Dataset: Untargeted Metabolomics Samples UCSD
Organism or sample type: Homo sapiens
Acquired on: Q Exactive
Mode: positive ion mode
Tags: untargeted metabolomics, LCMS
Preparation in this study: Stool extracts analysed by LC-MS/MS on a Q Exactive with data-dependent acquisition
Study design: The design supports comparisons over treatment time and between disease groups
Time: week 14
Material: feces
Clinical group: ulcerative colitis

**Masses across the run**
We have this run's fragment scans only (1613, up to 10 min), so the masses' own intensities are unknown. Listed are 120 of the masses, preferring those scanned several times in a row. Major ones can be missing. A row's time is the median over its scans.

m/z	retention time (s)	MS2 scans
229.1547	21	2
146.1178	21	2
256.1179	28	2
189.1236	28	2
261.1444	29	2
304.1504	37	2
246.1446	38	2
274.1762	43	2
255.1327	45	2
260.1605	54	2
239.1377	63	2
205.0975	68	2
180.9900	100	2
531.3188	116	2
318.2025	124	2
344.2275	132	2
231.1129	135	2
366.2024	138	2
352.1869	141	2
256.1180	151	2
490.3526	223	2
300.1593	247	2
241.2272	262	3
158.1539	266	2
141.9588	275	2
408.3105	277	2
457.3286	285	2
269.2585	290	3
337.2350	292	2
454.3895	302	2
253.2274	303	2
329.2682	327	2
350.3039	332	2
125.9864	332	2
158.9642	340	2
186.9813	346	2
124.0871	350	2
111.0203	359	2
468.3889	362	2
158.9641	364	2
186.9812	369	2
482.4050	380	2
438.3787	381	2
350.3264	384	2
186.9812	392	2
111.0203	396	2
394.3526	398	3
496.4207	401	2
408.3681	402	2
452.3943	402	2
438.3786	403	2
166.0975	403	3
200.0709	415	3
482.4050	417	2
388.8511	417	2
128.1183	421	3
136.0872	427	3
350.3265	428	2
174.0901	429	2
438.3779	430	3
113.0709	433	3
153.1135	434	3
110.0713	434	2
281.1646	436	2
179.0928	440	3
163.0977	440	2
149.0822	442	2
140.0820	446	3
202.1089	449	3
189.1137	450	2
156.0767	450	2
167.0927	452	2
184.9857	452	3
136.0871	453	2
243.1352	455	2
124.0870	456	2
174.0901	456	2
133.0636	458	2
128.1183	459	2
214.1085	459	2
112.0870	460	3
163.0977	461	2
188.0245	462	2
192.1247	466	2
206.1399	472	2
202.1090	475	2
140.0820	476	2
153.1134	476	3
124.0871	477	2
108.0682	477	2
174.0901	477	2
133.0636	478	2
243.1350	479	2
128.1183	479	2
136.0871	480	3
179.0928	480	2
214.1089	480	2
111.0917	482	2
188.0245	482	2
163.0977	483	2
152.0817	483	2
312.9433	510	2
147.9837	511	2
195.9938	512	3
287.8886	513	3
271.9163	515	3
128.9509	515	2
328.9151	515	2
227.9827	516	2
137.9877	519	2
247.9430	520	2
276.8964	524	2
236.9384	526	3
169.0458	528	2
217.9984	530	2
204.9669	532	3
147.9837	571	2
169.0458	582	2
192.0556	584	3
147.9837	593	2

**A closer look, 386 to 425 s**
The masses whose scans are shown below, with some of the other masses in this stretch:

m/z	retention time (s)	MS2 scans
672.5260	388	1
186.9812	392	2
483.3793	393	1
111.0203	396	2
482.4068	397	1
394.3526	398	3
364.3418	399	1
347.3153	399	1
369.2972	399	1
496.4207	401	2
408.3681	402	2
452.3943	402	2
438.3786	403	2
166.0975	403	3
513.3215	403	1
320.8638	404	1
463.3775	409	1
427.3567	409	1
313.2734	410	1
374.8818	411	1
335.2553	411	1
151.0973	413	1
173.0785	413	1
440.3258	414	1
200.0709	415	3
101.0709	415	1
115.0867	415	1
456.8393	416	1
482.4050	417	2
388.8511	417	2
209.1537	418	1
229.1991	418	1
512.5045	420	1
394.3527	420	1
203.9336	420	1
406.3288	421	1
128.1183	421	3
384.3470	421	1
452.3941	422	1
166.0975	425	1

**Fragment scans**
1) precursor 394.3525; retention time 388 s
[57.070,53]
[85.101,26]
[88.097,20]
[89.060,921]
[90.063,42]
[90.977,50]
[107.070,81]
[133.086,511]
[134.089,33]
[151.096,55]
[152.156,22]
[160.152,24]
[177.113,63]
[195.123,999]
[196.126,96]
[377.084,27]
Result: Likely formula C21H44O5 ([M+NH4]+, ion C21H48NO5+). Confidence 0.98.
Chance of each structure for C21H44O5 [M+NH4]+:
- 2-[2-[2-(2-tridecoxyethoxy)ethoxy]ethoxy]ethanol, CCCCCCCCCCCCCOCCOCCOCCOCCO (13%)
- 2-[2-[2-(2-tridecan-7-yloxyethoxy)ethoxy]ethoxy]ethanol, CCCCCCC(CCCCCC)OCCOCCOCCOCCO (6%)
- CCCCCCCCCCCC(C)OCCOCCOCCOCCO (in silico) (4%)
- other (77%)
Assigned peaks:
- m/z 57.070 C4H9+
- m/z 107.070 C4H11O3+
- m/z 151.096 C6H15O4+
- m/z 195.123 C8H19O5+

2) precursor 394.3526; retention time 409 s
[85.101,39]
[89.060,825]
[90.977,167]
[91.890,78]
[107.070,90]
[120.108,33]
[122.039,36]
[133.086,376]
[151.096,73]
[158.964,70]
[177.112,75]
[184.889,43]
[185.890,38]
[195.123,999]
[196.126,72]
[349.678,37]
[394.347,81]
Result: Likely formula C21H44O5 ([M+NH4]+, ion C21H48NO5+). Confidence 0.97. Class: Organooxygen compounds.
Chance of each structure for C21H44O5 [M+NH4]+:
- 2-[2-[2-(2-tridecoxyethoxy)ethoxy]ethoxy]ethanol, CCCCCCCCCCCCCOCCOCCOCCOCCO (13%)
- 2-[2-[2-(2-tridecan-7-yloxyethoxy)ethoxy]ethoxy]ethanol, CCCCCCC(CCCCCC)OCCOCCOCCOCCO (6%)
- CCCCCCCCCCCC(C)OCCOCCOCCOCCO (in silico) (4%)
- other (77%)
Assigned peaks:
- m/z 107.070 C4H11O3+
- m/z 151.096 C6H15O4+
- m/z 195.123 C8H19O5+

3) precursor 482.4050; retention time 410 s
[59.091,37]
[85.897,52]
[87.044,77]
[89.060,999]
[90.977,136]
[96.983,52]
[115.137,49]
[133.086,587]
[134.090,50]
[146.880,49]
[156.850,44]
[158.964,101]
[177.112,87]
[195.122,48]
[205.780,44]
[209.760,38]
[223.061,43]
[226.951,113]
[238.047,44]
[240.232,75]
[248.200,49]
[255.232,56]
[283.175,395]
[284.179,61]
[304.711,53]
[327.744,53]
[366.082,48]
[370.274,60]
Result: Likely formula C25H52O7 ([M+NH4]+, ion C25H56NO7+). Confidence 0.86.
Chance of each structure for C25H52O7 [M+NH4]+:
- CCCCCCCCCCCCCOCCOCCOCCOCCOCCOCCO (23%)
- CCCCCCCCCCCC(C)OCCOCCOCCOCCOCCOCCO (in silico) (9%)
- other (68%)
Assigned peaks:
- m/z 87.044 C4H7O2+
- m/z 195.122 C8H19O5+
- m/z 240.232 C15H30NO+
- m/z 255.232 C16H31O2+
- m/z 283.175 C12H27O7+

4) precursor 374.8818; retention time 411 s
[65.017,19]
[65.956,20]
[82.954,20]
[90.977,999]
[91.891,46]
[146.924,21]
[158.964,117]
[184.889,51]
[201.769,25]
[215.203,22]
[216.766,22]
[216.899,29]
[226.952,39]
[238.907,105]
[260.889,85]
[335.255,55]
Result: Reads as inorganic or metal-containing ion. Confidence 0.80.

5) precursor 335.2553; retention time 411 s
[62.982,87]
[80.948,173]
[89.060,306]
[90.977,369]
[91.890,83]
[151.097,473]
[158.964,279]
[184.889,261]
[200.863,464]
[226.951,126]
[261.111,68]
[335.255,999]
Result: The ion is C19H36NaO3+. Another ion of the same compound would help confirm this. Much of the strong signal is not assigned to this ion.

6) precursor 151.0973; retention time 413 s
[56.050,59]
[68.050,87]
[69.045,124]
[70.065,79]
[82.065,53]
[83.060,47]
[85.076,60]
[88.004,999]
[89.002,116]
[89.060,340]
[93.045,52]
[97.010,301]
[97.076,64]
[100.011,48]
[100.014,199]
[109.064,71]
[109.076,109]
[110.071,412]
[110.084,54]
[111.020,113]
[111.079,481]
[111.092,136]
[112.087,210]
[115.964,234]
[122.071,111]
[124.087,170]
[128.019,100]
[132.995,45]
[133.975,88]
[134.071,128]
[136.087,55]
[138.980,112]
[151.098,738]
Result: Tentative composition C7H11N4+. A better scan would help confirm this.

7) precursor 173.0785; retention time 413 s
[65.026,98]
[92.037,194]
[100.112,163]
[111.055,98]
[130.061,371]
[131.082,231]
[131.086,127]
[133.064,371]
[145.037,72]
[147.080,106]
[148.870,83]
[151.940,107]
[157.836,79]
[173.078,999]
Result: Tentative composition C6H14NaO4+. Another ion of the same compound would help confirm this.

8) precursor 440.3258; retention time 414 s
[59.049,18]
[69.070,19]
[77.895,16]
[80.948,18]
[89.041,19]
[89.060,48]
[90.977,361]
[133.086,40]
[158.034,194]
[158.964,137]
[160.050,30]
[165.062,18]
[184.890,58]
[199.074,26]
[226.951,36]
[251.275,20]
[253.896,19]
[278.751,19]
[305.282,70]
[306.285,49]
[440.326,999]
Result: Low-mass fragments fit 133.086 C6H13O3+, 89.060 C4H9O2+, 69.070 C5H9+.

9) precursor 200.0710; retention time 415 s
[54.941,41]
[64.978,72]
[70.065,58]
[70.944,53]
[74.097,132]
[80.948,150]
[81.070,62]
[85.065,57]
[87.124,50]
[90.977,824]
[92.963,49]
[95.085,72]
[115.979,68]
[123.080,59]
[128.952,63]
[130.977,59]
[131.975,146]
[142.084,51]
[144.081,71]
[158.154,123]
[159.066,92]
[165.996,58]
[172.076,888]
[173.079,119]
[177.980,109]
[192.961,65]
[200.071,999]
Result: Mass differences fit CO to 172.076. Low-mass fragments fit 144.081 C10H10N+, 123.080 C8H11O+.

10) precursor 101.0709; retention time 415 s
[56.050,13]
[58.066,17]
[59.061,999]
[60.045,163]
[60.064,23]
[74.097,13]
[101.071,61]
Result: Likely formula C4H8N2O ([M+H]+, ion C4H9N2O+). Confidence 0.82.
Chance of each structure for C4H8N2O [M+H]+:
- N-(1-aminoethylidene)acetamide, CC(=O)N=C(C)N (20%)
- N-(methyliminomethyl)acetamide, CN=CNC(C)=O (5%)
- other (75%)
Assigned peaks:
- m/z 59.061 C2H7N2+ (C2H2O lost)
- m/z 60.045 C2H6NO+ (C2H3N lost)
- m/z 101.071 C4H9N2O+ precursor

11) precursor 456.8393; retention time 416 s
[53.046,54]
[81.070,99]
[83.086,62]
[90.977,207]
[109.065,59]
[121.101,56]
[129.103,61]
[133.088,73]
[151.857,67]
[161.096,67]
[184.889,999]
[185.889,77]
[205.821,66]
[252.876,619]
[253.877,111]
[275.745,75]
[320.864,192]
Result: Reads as inorganic or metal-containing ion. Confidence 0.80.

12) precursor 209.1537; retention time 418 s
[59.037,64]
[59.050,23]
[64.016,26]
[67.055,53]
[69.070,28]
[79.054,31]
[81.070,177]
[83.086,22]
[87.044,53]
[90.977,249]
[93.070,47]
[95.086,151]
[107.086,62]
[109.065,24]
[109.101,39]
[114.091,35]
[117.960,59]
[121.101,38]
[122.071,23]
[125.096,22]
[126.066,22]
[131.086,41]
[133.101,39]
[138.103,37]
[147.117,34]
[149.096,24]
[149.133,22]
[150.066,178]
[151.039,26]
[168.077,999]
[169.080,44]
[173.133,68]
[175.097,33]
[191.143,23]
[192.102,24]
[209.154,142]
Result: Tentative composition C13H21O2+. Much of the strong signal is not assigned to this ion.

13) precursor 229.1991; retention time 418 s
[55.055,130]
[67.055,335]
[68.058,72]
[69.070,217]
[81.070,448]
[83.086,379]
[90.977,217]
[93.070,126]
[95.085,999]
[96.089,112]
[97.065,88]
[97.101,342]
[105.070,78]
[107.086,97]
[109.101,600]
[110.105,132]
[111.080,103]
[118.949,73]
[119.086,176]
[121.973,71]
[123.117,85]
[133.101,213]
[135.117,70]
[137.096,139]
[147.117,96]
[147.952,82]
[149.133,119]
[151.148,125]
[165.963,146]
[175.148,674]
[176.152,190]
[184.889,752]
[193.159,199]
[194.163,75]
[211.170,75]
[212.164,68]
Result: The ion is C13H26NO2+. Confidence 0.98. Class: Fatty Acyls. The selected precursor is its M+1 isotope peak.

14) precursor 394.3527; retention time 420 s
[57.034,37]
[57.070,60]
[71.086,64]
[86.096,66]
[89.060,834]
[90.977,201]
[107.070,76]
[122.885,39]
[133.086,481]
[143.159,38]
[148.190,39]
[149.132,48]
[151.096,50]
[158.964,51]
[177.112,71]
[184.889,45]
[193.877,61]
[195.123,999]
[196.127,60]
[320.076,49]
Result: Likely formula C21H44O5 ([M+NH4]+, ion C21H48NO5+). Confidence 0.96.
Chance of each structure for C21H44O5 [M+NH4]+:
- 2-[2-[2-(2-tridecoxyethoxy)ethoxy]ethoxy]ethanol, CCCCCCCCCCCCCOCCOCCOCCOCCO (13%)
- 2-[2-[2-(2-tridecan-7-yloxyethoxy)ethoxy]ethoxy]ethanol, CCCCCCC(CCCCCC)OCCOCCOCCOCCO (6%)
- CCCCCCCCCCCC(C)OCCOCCOCCOCCO (in silico) (4%)
- other (77%)
Assigned peaks:
- m/z 57.070 C4H9+
- m/z 71.086 C5H11+
- m/z 107.070 C4H11O3+
- m/z 149.132 C11H17+
- m/z 151.096 C6H15O4+
- m/z 195.123 C8H19O5+

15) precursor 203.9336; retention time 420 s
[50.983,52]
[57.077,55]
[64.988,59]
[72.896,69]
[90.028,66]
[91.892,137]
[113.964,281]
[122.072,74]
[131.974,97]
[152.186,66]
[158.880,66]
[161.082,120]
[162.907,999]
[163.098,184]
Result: Reads as inorganic or metal-containing ion. A better scan would help confirm this. Confidence 0.78.

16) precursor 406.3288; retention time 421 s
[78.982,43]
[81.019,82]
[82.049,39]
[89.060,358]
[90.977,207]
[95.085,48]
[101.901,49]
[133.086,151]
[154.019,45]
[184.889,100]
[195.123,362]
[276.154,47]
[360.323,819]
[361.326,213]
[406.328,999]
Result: Likely formula C23H45NO3 ([M+Na]+, ion C23H45NNaO3+). Another ion of the same compound would help confirm this. Confidence 0.88.
Assigned peaks:
- m/z 95.085 C7H11+
- m/z 360.323 C22H43NNaO+ (CH2O2 lost)
- m/z 406.328 C23H45NNaO3+ precursor

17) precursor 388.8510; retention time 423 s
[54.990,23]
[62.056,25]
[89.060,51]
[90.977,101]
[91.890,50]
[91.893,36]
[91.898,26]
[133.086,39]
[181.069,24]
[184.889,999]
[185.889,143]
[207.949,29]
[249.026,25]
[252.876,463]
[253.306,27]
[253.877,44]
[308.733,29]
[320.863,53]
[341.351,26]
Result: Reads as inorganic or metal-containing ion. Confidence 0.80.

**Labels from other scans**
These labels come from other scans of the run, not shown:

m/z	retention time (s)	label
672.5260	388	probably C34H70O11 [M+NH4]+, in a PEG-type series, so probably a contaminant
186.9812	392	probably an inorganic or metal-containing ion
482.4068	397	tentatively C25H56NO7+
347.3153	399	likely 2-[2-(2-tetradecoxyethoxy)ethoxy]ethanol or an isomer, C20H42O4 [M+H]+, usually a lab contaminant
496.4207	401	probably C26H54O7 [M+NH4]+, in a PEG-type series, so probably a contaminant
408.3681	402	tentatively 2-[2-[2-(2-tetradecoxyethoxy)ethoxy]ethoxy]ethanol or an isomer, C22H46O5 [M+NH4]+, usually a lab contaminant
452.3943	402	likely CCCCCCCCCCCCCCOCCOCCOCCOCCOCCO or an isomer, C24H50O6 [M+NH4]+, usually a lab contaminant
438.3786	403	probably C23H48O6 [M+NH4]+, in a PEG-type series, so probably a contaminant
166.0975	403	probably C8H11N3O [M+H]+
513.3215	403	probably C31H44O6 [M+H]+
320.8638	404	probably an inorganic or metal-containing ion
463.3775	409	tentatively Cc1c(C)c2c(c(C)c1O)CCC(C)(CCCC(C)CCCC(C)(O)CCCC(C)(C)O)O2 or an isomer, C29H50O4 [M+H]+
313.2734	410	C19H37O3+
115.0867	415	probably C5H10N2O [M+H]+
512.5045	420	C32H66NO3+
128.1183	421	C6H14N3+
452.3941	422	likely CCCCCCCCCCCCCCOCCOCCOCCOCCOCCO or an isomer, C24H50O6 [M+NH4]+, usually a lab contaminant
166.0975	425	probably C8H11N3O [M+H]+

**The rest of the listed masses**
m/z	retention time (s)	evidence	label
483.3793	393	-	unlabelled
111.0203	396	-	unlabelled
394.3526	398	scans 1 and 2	probably C21H44O5 [M+NH4]+, in a PEG-type series, so probably a contaminant
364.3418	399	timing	probably [M+NH4]+ of the molecule that gives 347.3153 (likely 2-[2-(2-tetradecoxyethoxy)ethoxy]ethanol or an isomer), usually a lab contaminant
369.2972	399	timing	probably [M+Na]+ of the molecule that gives 347.3153 (likely 2-[2-(2-tetradecoxyethoxy)ethoxy]ethanol or an isomer), usually a lab contaminant
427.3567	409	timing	probably [M+H-2H2O]+ of the molecule that gives 463.3775 (C29H50O4)
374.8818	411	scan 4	probably an inorganic or metal-containing ion
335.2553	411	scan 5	probably C19H36NaO3+ (the spectrum may be mixed)
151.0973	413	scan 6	tentatively C7H11N4+
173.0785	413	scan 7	tentatively C6H14NaO4+
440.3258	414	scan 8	unlabelled
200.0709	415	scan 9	unlabelled
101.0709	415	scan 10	probably C4H8N2O [M+H]+
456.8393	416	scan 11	probably an inorganic or metal-containing ion
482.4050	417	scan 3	probably C25H52O7 [M+NH4]+, in a PEG-type series, so probably a contaminant
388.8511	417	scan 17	probably an inorganic or metal-containing ion
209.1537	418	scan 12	tentatively C13H21O2+ (the spectrum may be mixed)
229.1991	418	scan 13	perhaps an isotope peak of C13H26NO2+
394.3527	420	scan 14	probably C21H44O5 [M+NH4]+, in a PEG-type series, so probably a contaminant
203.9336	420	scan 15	probably an inorganic or metal-containing ion
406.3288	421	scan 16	probably C23H45NO3 [M+Na]+
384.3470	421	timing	probably [M+H]+ of the molecule that gives 406.3288 (C23H45NO3)

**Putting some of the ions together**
- At 399 s, 3 masses probably come from one molecule, likely 2-[2-(2-tetradecoxyethoxy)ethoxy]ethanol or an isomer (C20H42O4), usually a lab contaminant: 347.3153 [M+H]+, 369.2972 [M+Na]+ and 364.3418 [M+NH4]+.
- At 409 s, 2 masses probably come from one molecule, tentatively Cc1c(C)c2c(c(C)c1O)CCC(C)(CCCC(C)CCCC(C)(O)CCCC(C)(C)O)O2 or an isomer (C29H50O4): 463.3775 [M+H]+ and 427.3567 [M+H-2H2O]+.
- At 421 s, 2 masses probably come from one molecule, C23H45NO3: 406.3288 [M+Na]+ and 384.3470 [M+H]+.